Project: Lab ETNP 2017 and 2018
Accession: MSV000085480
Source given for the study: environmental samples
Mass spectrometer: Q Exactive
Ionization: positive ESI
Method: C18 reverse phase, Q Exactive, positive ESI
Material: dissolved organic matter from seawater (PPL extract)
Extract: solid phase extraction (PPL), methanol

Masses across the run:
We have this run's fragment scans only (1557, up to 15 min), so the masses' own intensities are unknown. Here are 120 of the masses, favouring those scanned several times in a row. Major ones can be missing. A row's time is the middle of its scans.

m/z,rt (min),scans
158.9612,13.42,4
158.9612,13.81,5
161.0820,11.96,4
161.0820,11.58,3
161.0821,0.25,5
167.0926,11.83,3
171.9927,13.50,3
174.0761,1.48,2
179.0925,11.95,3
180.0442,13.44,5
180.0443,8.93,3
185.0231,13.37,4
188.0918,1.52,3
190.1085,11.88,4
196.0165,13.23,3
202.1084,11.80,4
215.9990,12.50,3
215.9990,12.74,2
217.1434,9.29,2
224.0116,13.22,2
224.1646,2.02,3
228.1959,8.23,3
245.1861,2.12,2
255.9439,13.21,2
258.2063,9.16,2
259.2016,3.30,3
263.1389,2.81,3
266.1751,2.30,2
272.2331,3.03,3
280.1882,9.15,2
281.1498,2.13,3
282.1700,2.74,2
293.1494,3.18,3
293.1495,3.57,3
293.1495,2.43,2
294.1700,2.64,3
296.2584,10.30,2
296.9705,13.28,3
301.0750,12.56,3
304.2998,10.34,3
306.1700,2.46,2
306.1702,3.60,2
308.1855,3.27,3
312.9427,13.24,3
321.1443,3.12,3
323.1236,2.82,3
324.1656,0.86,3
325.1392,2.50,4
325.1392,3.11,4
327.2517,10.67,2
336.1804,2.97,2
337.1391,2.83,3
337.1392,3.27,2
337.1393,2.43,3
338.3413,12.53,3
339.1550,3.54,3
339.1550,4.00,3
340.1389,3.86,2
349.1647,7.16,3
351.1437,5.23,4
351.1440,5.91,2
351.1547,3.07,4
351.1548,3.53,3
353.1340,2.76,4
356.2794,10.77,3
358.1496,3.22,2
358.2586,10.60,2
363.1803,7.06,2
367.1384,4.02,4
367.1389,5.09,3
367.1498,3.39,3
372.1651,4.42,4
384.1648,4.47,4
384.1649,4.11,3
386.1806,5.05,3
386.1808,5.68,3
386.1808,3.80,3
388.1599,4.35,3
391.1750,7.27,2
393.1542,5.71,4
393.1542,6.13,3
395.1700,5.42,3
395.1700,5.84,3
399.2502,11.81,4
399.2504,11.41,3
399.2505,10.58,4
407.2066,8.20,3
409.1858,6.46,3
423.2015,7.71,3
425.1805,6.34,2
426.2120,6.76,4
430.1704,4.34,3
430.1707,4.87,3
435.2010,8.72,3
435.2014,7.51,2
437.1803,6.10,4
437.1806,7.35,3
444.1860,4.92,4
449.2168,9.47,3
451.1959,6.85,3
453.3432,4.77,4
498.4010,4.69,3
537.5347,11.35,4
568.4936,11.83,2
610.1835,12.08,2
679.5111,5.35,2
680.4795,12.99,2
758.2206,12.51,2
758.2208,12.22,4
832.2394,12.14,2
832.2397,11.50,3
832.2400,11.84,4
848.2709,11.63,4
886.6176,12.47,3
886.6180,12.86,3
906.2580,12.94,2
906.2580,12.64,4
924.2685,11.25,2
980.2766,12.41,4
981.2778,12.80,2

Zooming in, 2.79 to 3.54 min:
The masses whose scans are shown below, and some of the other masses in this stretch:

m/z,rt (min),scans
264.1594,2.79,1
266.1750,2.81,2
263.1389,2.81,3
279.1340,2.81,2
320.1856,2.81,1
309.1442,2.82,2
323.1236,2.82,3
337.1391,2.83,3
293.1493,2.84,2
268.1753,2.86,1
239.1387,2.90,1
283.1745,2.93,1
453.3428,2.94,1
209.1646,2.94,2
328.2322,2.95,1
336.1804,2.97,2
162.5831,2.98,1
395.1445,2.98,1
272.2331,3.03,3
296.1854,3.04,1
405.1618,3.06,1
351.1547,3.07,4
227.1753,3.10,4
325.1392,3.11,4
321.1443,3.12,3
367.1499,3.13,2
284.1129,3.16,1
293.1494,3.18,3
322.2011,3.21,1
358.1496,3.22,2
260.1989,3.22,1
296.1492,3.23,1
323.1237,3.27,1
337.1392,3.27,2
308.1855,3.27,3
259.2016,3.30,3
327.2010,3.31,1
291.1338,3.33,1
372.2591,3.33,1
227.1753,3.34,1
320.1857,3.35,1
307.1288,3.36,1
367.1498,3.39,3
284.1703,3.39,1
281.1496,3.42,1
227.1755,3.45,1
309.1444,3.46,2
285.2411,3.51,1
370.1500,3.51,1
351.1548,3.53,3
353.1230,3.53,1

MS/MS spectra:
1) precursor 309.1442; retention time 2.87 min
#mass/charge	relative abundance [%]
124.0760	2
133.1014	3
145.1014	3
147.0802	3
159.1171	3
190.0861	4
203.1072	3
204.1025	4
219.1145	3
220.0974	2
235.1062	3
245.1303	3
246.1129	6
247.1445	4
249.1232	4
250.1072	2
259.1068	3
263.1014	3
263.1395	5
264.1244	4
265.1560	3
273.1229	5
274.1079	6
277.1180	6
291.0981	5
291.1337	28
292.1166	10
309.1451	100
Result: Ion formula C15H21N2O5+; adduct and structure open.
Peak assignments: 124.0760 = C7H10NO+; 133.1014 = C10H13+; 145.1014 = C11H13+; 147.0802 = C10H11O+; 159.1171 = C12H15+; 190.0861 = C11H12NO2+; 203.1072 = C13H15O2+; 204.1025 = C12H14NO2+; 220.0974 = C12H14NO3+ (C3H7NO2 lost); 246.1129 = C14H16NO3+ (CH5NO2 lost); 247.1445 = C14H19N2O2+ (CH2O3 lost); 249.1232 = C13H17N2O3+ (C2H4O2 lost); 250.1072 = C13H16NO4+ (C2H5NO lost); 259.1068 = C14H15N2O3+; 263.1395 = C14H19N2O3+ (CH2O2 lost); 273.1229 = C15H17N2O3+ (2 H2O lost); 274.1079 = C15H16NO4+ (H2O + NH3 lost); 277.1180 = C14H17N2O4+ (CH4O lost); 291.1337 = C15H19N2O4+ (H2O lost); 309.1451 = precursor

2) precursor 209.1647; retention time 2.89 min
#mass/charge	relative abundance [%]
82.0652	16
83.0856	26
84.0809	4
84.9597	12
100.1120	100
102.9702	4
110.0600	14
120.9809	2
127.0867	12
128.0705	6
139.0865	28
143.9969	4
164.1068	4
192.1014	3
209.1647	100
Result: Ion formula C12H21N2O+; adduct and structure open.
Peak assignments: 82.0652 = C5H8N+; 83.0856 = C6H11+; 100.1120 = C6H14N+; 110.0600 = C6H8NO+ (C6H13N lost); 127.0867 = C6H11N2O+ (C6H10 lost); 139.0865 = C7H11N2O+ (C5H10 lost); 164.1068 = C10H14NO+ (C2H7N lost); 209.1647 = precursor

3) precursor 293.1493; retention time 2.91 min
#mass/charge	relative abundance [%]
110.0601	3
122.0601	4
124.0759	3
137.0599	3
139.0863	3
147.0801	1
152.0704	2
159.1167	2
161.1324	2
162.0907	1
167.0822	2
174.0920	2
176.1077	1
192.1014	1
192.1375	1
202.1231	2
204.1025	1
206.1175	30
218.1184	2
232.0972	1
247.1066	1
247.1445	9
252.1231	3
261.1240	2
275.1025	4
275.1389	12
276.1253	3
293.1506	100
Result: Ion formula C15H21N2O4+; adduct and structure open.
Peak assignments: 110.0601 = C6H8NO+; 122.0601 = C7H8NO+; 124.0759 = C7H10NO+; 137.0599 = C8H9O2+; 139.0863 = C7H11N2O+; 147.0801 = C10H11O+; 152.0704 = C8H10NO2+; 159.1167 = C12H15+; 161.1324 = C12H17+; 162.0907 = C10H12NO+; 167.0822 = C8H11N2O2+; 174.0920 = C11H12NO+; 176.1077 = C11H14NO+; 192.1014 = C11H14NO2+; 192.1375 = C12H18NO+; 202.1231 = C13H16NO+ (C2H5NO3 lost); 204.1025 = C12H14NO2+ (C3H7NO2 lost); 206.1175 = C12H16NO2+ (C3H5NO2 lost); 218.1184 = C13H16NO2+ (C2H5NO2 lost); 232.0972 = C13H14NO3+ (C2H7NO lost); 247.1445 = C14H19N2O2+ (CH2O2 lost); 252.1231 = C13H18NO4+ (C2H3N lost); 261.1240 = C14H17N2O3+ (CH4O lost); 275.1389 = C15H19N2O3+ (H2O lost); 293.1506 = precursor
Candidates for C15H20N2O4 [M+H]+, with the chance of each: Epiderstatin, CC1CC(C)C(O)=NC1=CC(=O)CC1CC(=O)N=C(O)C1: 0.06; Bripiodionen, CC(C)C1OC(=C2C(=O)C(CC(N)=O)N=C2O)C=CC1C: 0.05; none of these: 0.89

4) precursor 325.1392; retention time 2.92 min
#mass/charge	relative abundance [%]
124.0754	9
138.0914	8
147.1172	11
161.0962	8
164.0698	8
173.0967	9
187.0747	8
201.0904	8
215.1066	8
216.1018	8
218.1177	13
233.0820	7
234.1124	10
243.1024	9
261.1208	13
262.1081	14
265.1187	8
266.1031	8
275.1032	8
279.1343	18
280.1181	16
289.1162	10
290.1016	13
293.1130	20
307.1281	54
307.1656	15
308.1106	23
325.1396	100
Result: Ion formula C15H21N2O6+; adduct and structure open.
Peak assignments: 124.0754 = C7H10NO+; 138.0914 = C8H12NO+; 147.1172 = C11H15+; 161.0962 = C11H13O+; 164.0698 = C9H10NO2+; 173.0967 = C12H13O+; 187.0747 = C12H11O2+; 201.0904 = C13H13O2+; 215.1066 = C14H15O2+; 216.1018 = C13H14NO2+; 218.1177 = C13H16NO2+; 234.1124 = C13H16NO3+ (C2H5NO3 lost); 262.1081 = C14H16NO4+ (CH5NO2 lost); 265.1187 = C13H17N2O4+ (C2H4O2 lost); 266.1031 = C13H16NO5+ (C2H5NO lost); 275.1032 = C14H15N2O4+; 279.1343 = C14H19N2O4+ (CH2O2 lost); 280.1181 = C14H18NO5+ (CH3NO lost); 290.1016 = C15H16NO5+ (H2O + NH3 lost); 293.1130 = C14H17N2O5+ (CH4O lost); 307.1281 = C15H19N2O5+ (H2O lost); 325.1396 = precursor

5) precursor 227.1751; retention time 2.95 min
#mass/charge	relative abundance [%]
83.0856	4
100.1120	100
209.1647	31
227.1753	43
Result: Ion formula C12H23N2O2+; adduct and structure open.
Peak assignments: 100.1120 = C6H14N+; 209.1647 = C12H21N2O+ (H2O lost); 227.1753 = precursor

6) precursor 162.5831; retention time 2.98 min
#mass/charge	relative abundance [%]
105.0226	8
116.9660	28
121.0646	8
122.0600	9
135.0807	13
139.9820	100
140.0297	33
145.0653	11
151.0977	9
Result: Formula: undetermined. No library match.

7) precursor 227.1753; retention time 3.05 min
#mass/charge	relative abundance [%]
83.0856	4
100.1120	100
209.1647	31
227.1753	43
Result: Ion formula C12H23N2O2+; adduct and structure open.
Peak assignments: 83.0856 = C6H11+; 100.1120 = C6H14N+; 209.1647 = C12H21N2O+ (H2O lost); 227.1753 = precursor

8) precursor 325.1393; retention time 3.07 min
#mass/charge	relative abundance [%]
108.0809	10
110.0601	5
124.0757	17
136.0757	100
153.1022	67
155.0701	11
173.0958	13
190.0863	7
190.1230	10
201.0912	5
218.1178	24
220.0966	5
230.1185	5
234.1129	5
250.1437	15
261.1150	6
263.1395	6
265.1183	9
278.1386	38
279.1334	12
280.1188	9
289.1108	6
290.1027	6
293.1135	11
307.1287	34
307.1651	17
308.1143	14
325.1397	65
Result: Ion formula C15H21N2O6+; adduct and structure open.
Peak assignments: 108.0809 = C7H10N+; 110.0601 = C6H8NO+; 124.0757 = C7H10NO+; 136.0757 = C8H10NO+; 153.1022 = C8H13N2O+; 155.0701 = C8H11O3+; 173.0958 = C12H13O+; 190.0863 = C11H12NO2+; 190.1230 = C12H16NO+; 201.0912 = C13H13O2+; 218.1178 = C13H16NO2+; 220.0966 = C12H14NO3+; 230.1185 = C14H16NO2+ (CH5NO4 lost); 234.1129 = C13H16NO3+ (C2H5NO3 lost); 250.1437 = C14H20NO3+ (CHNO3 lost); 263.1395 = C14H19N2O3+ (CH2O3 lost); 265.1183 = C13H17N2O4+ (C2H4O2 lost); 279.1334 = C14H19N2O4+ (CH2O2 lost); 280.1188 = C14H18NO5+ (CH3NO lost); 290.1027 = C15H16NO5+ (H2O + NH3 lost); 293.1135 = C14H17N2O5+ (CH4O lost); 307.1287 = C15H19N2O5+ (H2O lost); 325.1397 = precursor

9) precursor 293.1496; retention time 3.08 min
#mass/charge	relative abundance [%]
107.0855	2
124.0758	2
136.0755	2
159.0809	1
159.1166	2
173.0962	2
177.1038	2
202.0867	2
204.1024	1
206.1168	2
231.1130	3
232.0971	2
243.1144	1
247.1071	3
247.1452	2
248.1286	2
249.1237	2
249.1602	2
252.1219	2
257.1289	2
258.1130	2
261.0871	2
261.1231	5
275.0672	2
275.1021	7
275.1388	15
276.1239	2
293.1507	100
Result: Ion formula C15H21N2O4+; adduct and structure open. Possibly formed in the source.
Peak assignments: 107.0855 = C8H11+; 124.0758 = C7H10NO+; 136.0755 = C8H10NO+; 159.0809 = C11H11O+; 159.1166 = C12H15+; 173.0962 = C12H13O+; 202.0867 = C12H12NO2+ (C3H9NO2 lost); 204.1024 = C12H14NO2+ (C3H7NO2 lost); 206.1168 = C12H16NO2+ (C3H5NO2 lost); 231.1130 = C13H15N2O2+ (C2H6O2 lost); 232.0971 = C13H14NO3+ (C2H7NO lost); 247.1071 = C13H15N2O3+ (C2H6O lost); 248.1286 = C14H18NO3+ (CH3NO lost); 249.1237 = C13H17N2O3+ (C2H4O lost); 249.1602 = C14H21N2O2+ (CO2 lost); 257.1289 = C15H17N2O2+ (2 H2O lost); 258.1130 = C15H16NO3+ (H2O + NH3 lost); 261.1231 = C14H17N2O3+ (CH4O lost); 275.1388 = C15H19N2O3+ (H2O lost); 276.1239 = C15H18NO4+ (NH3 lost); 293.1507 = precursor

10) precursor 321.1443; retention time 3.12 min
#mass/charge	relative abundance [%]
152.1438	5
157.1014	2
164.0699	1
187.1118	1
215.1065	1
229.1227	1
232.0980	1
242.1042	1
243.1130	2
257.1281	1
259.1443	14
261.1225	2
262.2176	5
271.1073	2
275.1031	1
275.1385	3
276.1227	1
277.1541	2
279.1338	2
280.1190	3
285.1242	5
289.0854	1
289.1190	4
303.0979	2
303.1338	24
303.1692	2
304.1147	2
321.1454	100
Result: Ion formula C16H21N2O5+; adduct and structure open.
Peak assignments: 152.1438 = C10H18N+; 157.1014 = C12H13+; 164.0699 = C9H10NO2+; 187.1118 = C13H15O+; 215.1065 = C14H15O2+; 229.1227 = C15H17O2+ (CH4N2O3 lost); 243.1130 = C14H15N2O2+ (C2H6O3 lost); 257.1281 = C15H17N2O2+ (CH2O2 + H2O lost); 259.1443 = C15H19N2O2+ (CH2O3 lost); 261.1225 = C14H17N2O3+ (C2H4O2 lost); 271.1073 = C15H15N2O3+; 275.1031 = C14H15N2O4+ (C2H6O lost); 275.1385 = C15H19N2O3+ (CH2O2 lost); 276.1227 = C15H18NO4+ (CH3NO lost); 277.1541 = C15H21N2O3+ (CO2 lost); 279.1338 = C14H19N2O4+ (C2H2O lost); 285.1242 = C16H17N2O3+ (2 H2O lost); 289.1190 = C15H17N2O4+ (CH4O lost); 303.1338 = C16H19N2O4+ (H2O lost); 321.1454 = precursor

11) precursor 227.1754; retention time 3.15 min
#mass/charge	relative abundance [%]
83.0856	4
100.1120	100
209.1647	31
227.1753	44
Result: Ion formula C12H23N2O2+; adduct and structure open.
Peak assignments: 83.0856 = C6H11+; 100.1120 = C6H14N+; 209.1647 = C12H21N2O+ (H2O lost); 227.1753 = precursor

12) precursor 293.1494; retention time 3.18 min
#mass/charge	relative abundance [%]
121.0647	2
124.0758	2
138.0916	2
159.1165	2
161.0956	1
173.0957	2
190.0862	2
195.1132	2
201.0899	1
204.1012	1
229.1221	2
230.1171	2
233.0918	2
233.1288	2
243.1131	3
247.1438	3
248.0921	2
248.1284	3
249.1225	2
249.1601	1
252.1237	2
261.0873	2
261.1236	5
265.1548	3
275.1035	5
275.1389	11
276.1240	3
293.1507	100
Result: Ion formula C15H21N2O4+; adduct and structure open. Possibly formed in the source.
Peak assignments: 121.0647 = C8H9O+; 124.0758 = C7H10NO+; 138.0916 = C8H12NO+; 159.1165 = C12H15+; 161.0956 = C11H13O+; 173.0957 = C12H13O+; 190.0862 = C11H12NO2+; 195.1132 = C10H15N2O2+ (C5H6O2 lost); 204.1012 = C12H14NO2+ (C3H7NO2 lost); 230.1171 = C14H16NO2+ (CH5NO2 lost); 233.0918 = C12H13N2O3+ (C3H8O lost); 233.1288 = C13H17N2O2+ (C2H4O2 lost); 243.1131 = C14H15N2O2+; 247.1438 = C14H19N2O2+ (CH2O2 lost); 248.0921 = C13H14NO4+ (C2H7N lost); 248.1284 = C14H18NO3+ (CH3NO lost); 249.1225 = C13H17N2O3+ (C2H4O lost); 249.1601 = C14H21N2O2+ (CO2 lost); 252.1237 = C13H18NO4+ (C2H3N lost); 261.1236 = C14H17N2O3+ (CH4O lost); 265.1548 = C14H21N2O3+ (CO lost); 275.1389 = C15H19N2O3+ (H2O lost); 276.1240 = C15H18NO4+ (NH3 lost); 293.1507 = precursor

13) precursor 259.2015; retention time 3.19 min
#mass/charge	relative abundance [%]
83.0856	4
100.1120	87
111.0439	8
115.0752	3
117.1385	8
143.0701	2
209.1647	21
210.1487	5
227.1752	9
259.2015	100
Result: C13H27N2O3+; most likely C13H26N2O3 as [M+H]+. No structure assigned. Likely class: Fatty Acyls.
Peak assignments: 83.0856 = C6H11+; 100.1120 = C6H14N+; 111.0439 = C6H7O2+; 117.1385 = C6H17N2+; 209.1647 = C12H21N2O+; 210.1487 = C12H20NO2+; 227.1752 = C12H23N2O2+ (CH4O lost); 259.2015 = precursor
Candidates for C13H26N2O3 [M+H]+, with the chance of each: methyl 6-(6-aminohexylamino)-6-oxohexanoate, COC(=O)CCCCC(=O)NCCCCCCN: 0.45; 7-(6-aminohexylamino)-7-oxoheptanoic acid, NCCCCCCNC(=O)CCCCCC(=O)O: 0.18; none of these: 0.37

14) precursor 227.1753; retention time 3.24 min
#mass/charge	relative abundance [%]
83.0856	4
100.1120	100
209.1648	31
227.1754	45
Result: Ion formula C12H23N2O2+; adduct and structure open.
Peak assignments: 83.0856 = C6H11+; 100.1120 = C6H14N+; 209.1648 = C12H21N2O+ (H2O lost); 227.1754 = precursor

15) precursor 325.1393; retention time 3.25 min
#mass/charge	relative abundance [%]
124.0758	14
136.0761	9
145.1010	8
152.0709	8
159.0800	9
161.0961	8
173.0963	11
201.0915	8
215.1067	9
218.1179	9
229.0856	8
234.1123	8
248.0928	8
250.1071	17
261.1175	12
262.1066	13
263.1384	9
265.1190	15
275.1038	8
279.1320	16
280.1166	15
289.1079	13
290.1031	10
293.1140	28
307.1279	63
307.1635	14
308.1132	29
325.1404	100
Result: Ion formula C15H21N2O6+; adduct and structure open.
Peak assignments: 124.0758 = C7H10NO+; 136.0761 = C8H10NO+; 145.1010 = C11H13+; 152.0709 = C8H10NO2+; 159.0800 = C11H11O+; 161.0961 = C11H13O+; 173.0963 = C12H13O+; 201.0915 = C13H13O2+; 215.1067 = C14H15O2+; 218.1179 = C13H16NO2+; 229.0856 = C14H13O3+; 234.1123 = C13H16NO3+ (C2H5NO3 lost); 250.1071 = C13H16NO4+ (C2H5NO2 lost); 262.1066 = C14H16NO4+ (CH5NO2 lost); 263.1384 = C14H19N2O3+ (CH2O3 lost); 265.1190 = C13H17N2O4+ (C2H4O2 lost); 290.1031 = C15H16NO5+ (H2O + NH3 lost); 293.1140 = C14H17N2O5+ (CH4O lost); 307.1279 = C15H19N2O5+ (H2O lost); 308.1132 = C15H18NO6+ (NH3 lost); 325.1404 = precursor

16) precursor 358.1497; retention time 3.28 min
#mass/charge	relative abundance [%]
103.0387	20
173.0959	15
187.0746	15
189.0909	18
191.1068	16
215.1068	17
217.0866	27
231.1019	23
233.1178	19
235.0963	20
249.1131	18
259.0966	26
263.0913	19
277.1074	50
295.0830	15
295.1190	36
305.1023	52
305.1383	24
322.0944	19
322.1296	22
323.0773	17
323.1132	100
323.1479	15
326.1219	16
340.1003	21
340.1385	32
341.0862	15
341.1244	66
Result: Ion formula C16H24NO8+; adduct and structure open.
Peak assignments: 103.0387 = C4H7O3+; 173.0959 = C12H13O+; 187.0746 = C12H11O2+; 189.0909 = C12H13O2+; 191.1068 = C12H15O2+; 215.1068 = C14H15O2+; 217.0866 = C13H13O3+; 231.1019 = C14H15O3+; 233.1178 = C14H17O3+; 235.0963 = C13H15O4+; 249.1131 = C14H17O4+; 259.0966 = C15H15O4+; 263.0913 = C14H15O5+; 277.1074 = C15H17O5+; 305.1023 = C16H17O6+ (2 H2O + NH3 lost); 323.1132 = C16H19O7+ (H2O + NH3 lost); 340.1385 = C16H22NO7+ (H2O lost)

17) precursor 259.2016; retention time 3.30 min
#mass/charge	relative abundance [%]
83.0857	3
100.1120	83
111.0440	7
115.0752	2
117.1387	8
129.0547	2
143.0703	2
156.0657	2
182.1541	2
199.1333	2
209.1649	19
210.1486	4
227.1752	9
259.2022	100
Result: C13H27N2O3+; most likely C13H26N2O3 as [M+H]+. No structure assigned. Likely class: Fatty Acyls.
Peak assignments: 100.1120 = C6H14N+; 111.0440 = C6H7O2+; 117.1387 = C6H17N2+; 209.1649 = C12H21N2O+; 210.1486 = C12H20NO2+; 227.1752 = C12H23N2O2+ (CH4O lost); 259.2022 = precursor
Candidates for C13H26N2O3 [M+H]+, with the chance of each: methyl 6-(6-aminohexylamino)-6-oxohexanoate, COC(=O)CCCCC(=O)NCCCCCCN: 0.45; 7-(6-aminohexylamino)-7-oxoheptanoic acid, NCCCCCCNC(=O)CCCCCC(=O)O: 0.18; none of these: 0.37

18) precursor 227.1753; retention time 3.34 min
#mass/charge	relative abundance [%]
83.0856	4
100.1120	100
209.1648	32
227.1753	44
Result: Ion formula C12H23N2O2+; adduct and structure open.
Peak assignments: 100.1120 = C6H14N+; 209.1648 = C12H21N2O+ (H2O lost); 227.1753 = precursor

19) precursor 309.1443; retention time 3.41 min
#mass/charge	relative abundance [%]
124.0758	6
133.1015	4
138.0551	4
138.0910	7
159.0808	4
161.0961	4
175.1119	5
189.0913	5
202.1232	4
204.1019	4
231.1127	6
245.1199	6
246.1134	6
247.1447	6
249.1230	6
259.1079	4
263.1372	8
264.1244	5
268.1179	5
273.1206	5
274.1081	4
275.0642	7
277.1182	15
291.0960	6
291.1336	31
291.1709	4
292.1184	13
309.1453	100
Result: Ion formula C15H21N2O5+; adduct and structure open.
Peak assignments: 124.0758 = C7H10NO+; 133.1015 = C10H13+; 138.0551 = C7H8NO2+; 138.0910 = C8H12NO+; 159.0808 = C11H11O+; 161.0961 = C11H13O+; 175.1119 = C12H15O+; 189.0913 = C12H13O2+; 202.1232 = C13H16NO+; 204.1019 = C12H14NO2+; 231.1127 = C13H15N2O2+ (C2H6O3 lost); 246.1134 = C14H16NO3+ (CH5NO2 lost); 247.1447 = C14H19N2O2+ (CH2O3 lost); 249.1230 = C13H17N2O3+ (C2H4O2 lost); 259.1079 = C14H15N2O3+; 268.1179 = C13H18NO5+ (C2H3N lost); 274.1081 = C15H16NO4+ (H2O + NH3 lost); 277.1182 = C14H17N2O4+ (CH4O lost); 291.1336 = C15H19N2O4+ (H2O lost); 292.1184 = C15H18NO5+ (NH3 lost); 309.1453 = precursor

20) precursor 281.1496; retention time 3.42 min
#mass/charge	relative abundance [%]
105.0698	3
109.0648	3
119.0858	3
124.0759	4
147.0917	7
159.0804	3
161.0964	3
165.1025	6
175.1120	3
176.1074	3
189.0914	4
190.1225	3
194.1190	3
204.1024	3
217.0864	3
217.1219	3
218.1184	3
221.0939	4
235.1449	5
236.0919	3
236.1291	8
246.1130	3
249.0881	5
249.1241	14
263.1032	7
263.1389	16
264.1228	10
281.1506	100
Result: Ion formula C14H21N2O4+; adduct and structure open.
Peak assignments: 105.0698 = C8H9+; 109.0648 = C7H9O+; 119.0858 = C9H11+; 124.0759 = C7H10NO+; 147.0917 = C9H11N2+; 159.0804 = C11H11O+; 161.0964 = C11H13O+; 165.1025 = C9H13N2O+; 175.1120 = C12H15O+; 176.1074 = C11H14NO+; 189.0914 = C12H13O2+ (C2H8N2O2 lost); 190.1225 = C12H16NO+ (C2H5NO3 lost); 204.1024 = C12H14NO2+ (C2H7NO2 lost); 217.0864 = C13H13O3+; 218.1184 = C13H16NO2+ (CH5NO2 lost); 235.1449 = C13H19N2O2+ (CH2O2 lost); 236.0919 = C12H14NO4+ (C2H7N lost); 246.1130 = C14H16NO3+ (H2O + NH3 lost); 249.1241 = C13H17N2O3+ (CH4O lost); 263.1389 = C14H19N2O3+ (H2O lost); 264.1228 = C14H18NO4+ (NH3 lost); 281.1506 = precursor

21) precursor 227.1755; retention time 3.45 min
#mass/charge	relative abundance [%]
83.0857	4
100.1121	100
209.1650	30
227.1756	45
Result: Ion formula C12H23N2O2+; adduct and structure open.
Peak assignments: 83.0857 = C6H11+; 100.1121 = C6H14N+; 209.1650 = C12H21N2O+ (H2O lost); 227.1756 = precursor

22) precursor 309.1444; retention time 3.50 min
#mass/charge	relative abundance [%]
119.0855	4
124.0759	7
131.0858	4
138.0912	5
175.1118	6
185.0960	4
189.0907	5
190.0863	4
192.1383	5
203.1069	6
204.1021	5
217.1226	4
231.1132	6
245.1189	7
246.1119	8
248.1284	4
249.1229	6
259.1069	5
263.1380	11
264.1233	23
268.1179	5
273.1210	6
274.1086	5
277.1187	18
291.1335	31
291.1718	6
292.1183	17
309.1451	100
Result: Ion formula C15H21N2O5+; adduct and structure open.
Peak assignments: 119.0855 = C9H11+; 124.0759 = C7H10NO+; 131.0858 = C10H11+; 138.0912 = C8H12NO+; 175.1118 = C12H15O+; 185.0960 = C13H13O+; 189.0907 = C12H13O2+; 190.0863 = C11H12NO2+; 192.1383 = C12H18NO+; 203.1069 = C13H15O2+; 204.1021 = C12H14NO2+; 217.1226 = C14H17O2+ (CH4N2O3 lost); 231.1132 = C13H15N2O2+ (C2H6O3 lost); 246.1119 = C14H16NO3+ (CH5NO2 lost); 248.1284 = C14H18NO3+ (CH3NO2 lost); 249.1229 = C13H17N2O3+ (C2H4O2 lost); 259.1069 = C14H15N2O3+; 263.1380 = C14H19N2O3+ (CH2O2 lost); 264.1233 = C14H18NO4+ (CH3NO lost); 268.1179 = C13H18NO5+ (C2H3N lost); 277.1187 = C14H17N2O4+ (CH4O lost); 291.1335 = C15H19N2O4+ (H2O lost); 292.1183 = C15H18NO5+ (NH3 lost); 309.1451 = precursor

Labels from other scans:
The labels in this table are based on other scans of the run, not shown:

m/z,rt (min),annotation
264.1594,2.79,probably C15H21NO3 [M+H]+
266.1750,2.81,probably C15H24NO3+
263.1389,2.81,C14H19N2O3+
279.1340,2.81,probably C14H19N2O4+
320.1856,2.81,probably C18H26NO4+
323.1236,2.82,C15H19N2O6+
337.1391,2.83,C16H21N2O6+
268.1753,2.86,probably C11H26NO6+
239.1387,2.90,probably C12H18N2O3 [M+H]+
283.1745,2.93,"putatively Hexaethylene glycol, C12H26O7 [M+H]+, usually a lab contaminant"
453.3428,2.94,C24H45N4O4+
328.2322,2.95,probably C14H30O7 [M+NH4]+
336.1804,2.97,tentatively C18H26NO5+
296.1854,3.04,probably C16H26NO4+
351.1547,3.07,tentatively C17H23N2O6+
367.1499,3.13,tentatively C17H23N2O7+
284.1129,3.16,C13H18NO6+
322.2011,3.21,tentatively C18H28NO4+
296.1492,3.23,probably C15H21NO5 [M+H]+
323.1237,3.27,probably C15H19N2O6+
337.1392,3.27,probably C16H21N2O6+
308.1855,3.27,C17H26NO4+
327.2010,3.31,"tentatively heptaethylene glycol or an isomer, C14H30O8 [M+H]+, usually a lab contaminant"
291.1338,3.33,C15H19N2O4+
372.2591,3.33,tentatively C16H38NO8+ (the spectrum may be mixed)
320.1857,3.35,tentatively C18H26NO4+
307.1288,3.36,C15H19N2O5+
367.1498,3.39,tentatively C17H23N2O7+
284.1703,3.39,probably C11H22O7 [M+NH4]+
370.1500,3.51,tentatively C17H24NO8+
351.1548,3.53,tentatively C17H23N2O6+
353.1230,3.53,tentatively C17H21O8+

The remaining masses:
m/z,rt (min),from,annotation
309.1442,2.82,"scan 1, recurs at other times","C15H21N2O5+ (perhaps background, or a peak's tail)"
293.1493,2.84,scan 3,C15H21N2O4+
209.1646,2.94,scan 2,C12H21N2O+
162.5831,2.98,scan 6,unassigned
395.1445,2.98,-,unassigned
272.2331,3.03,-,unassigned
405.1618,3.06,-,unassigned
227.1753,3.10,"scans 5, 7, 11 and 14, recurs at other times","C12H23N2O2+ (perhaps background, or a peak's tail)"
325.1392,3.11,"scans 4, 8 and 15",C15H21N2O6+
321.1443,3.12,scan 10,C16H21N2O5+
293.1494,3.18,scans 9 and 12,C15H21N2O4+
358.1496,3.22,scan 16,C16H24NO8+
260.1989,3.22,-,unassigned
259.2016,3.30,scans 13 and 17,probably C13H26N2O3 [M+H]+
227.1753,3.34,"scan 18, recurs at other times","C12H23N2O2+ (perhaps background, or a peak's tail)"
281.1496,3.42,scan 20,C14H21N2O4+
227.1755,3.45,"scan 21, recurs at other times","C12H23N2O2+ (perhaps background, or a peak's tail)"
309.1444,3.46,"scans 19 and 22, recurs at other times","C15H21N2O5+ (perhaps background, or a peak's tail)"
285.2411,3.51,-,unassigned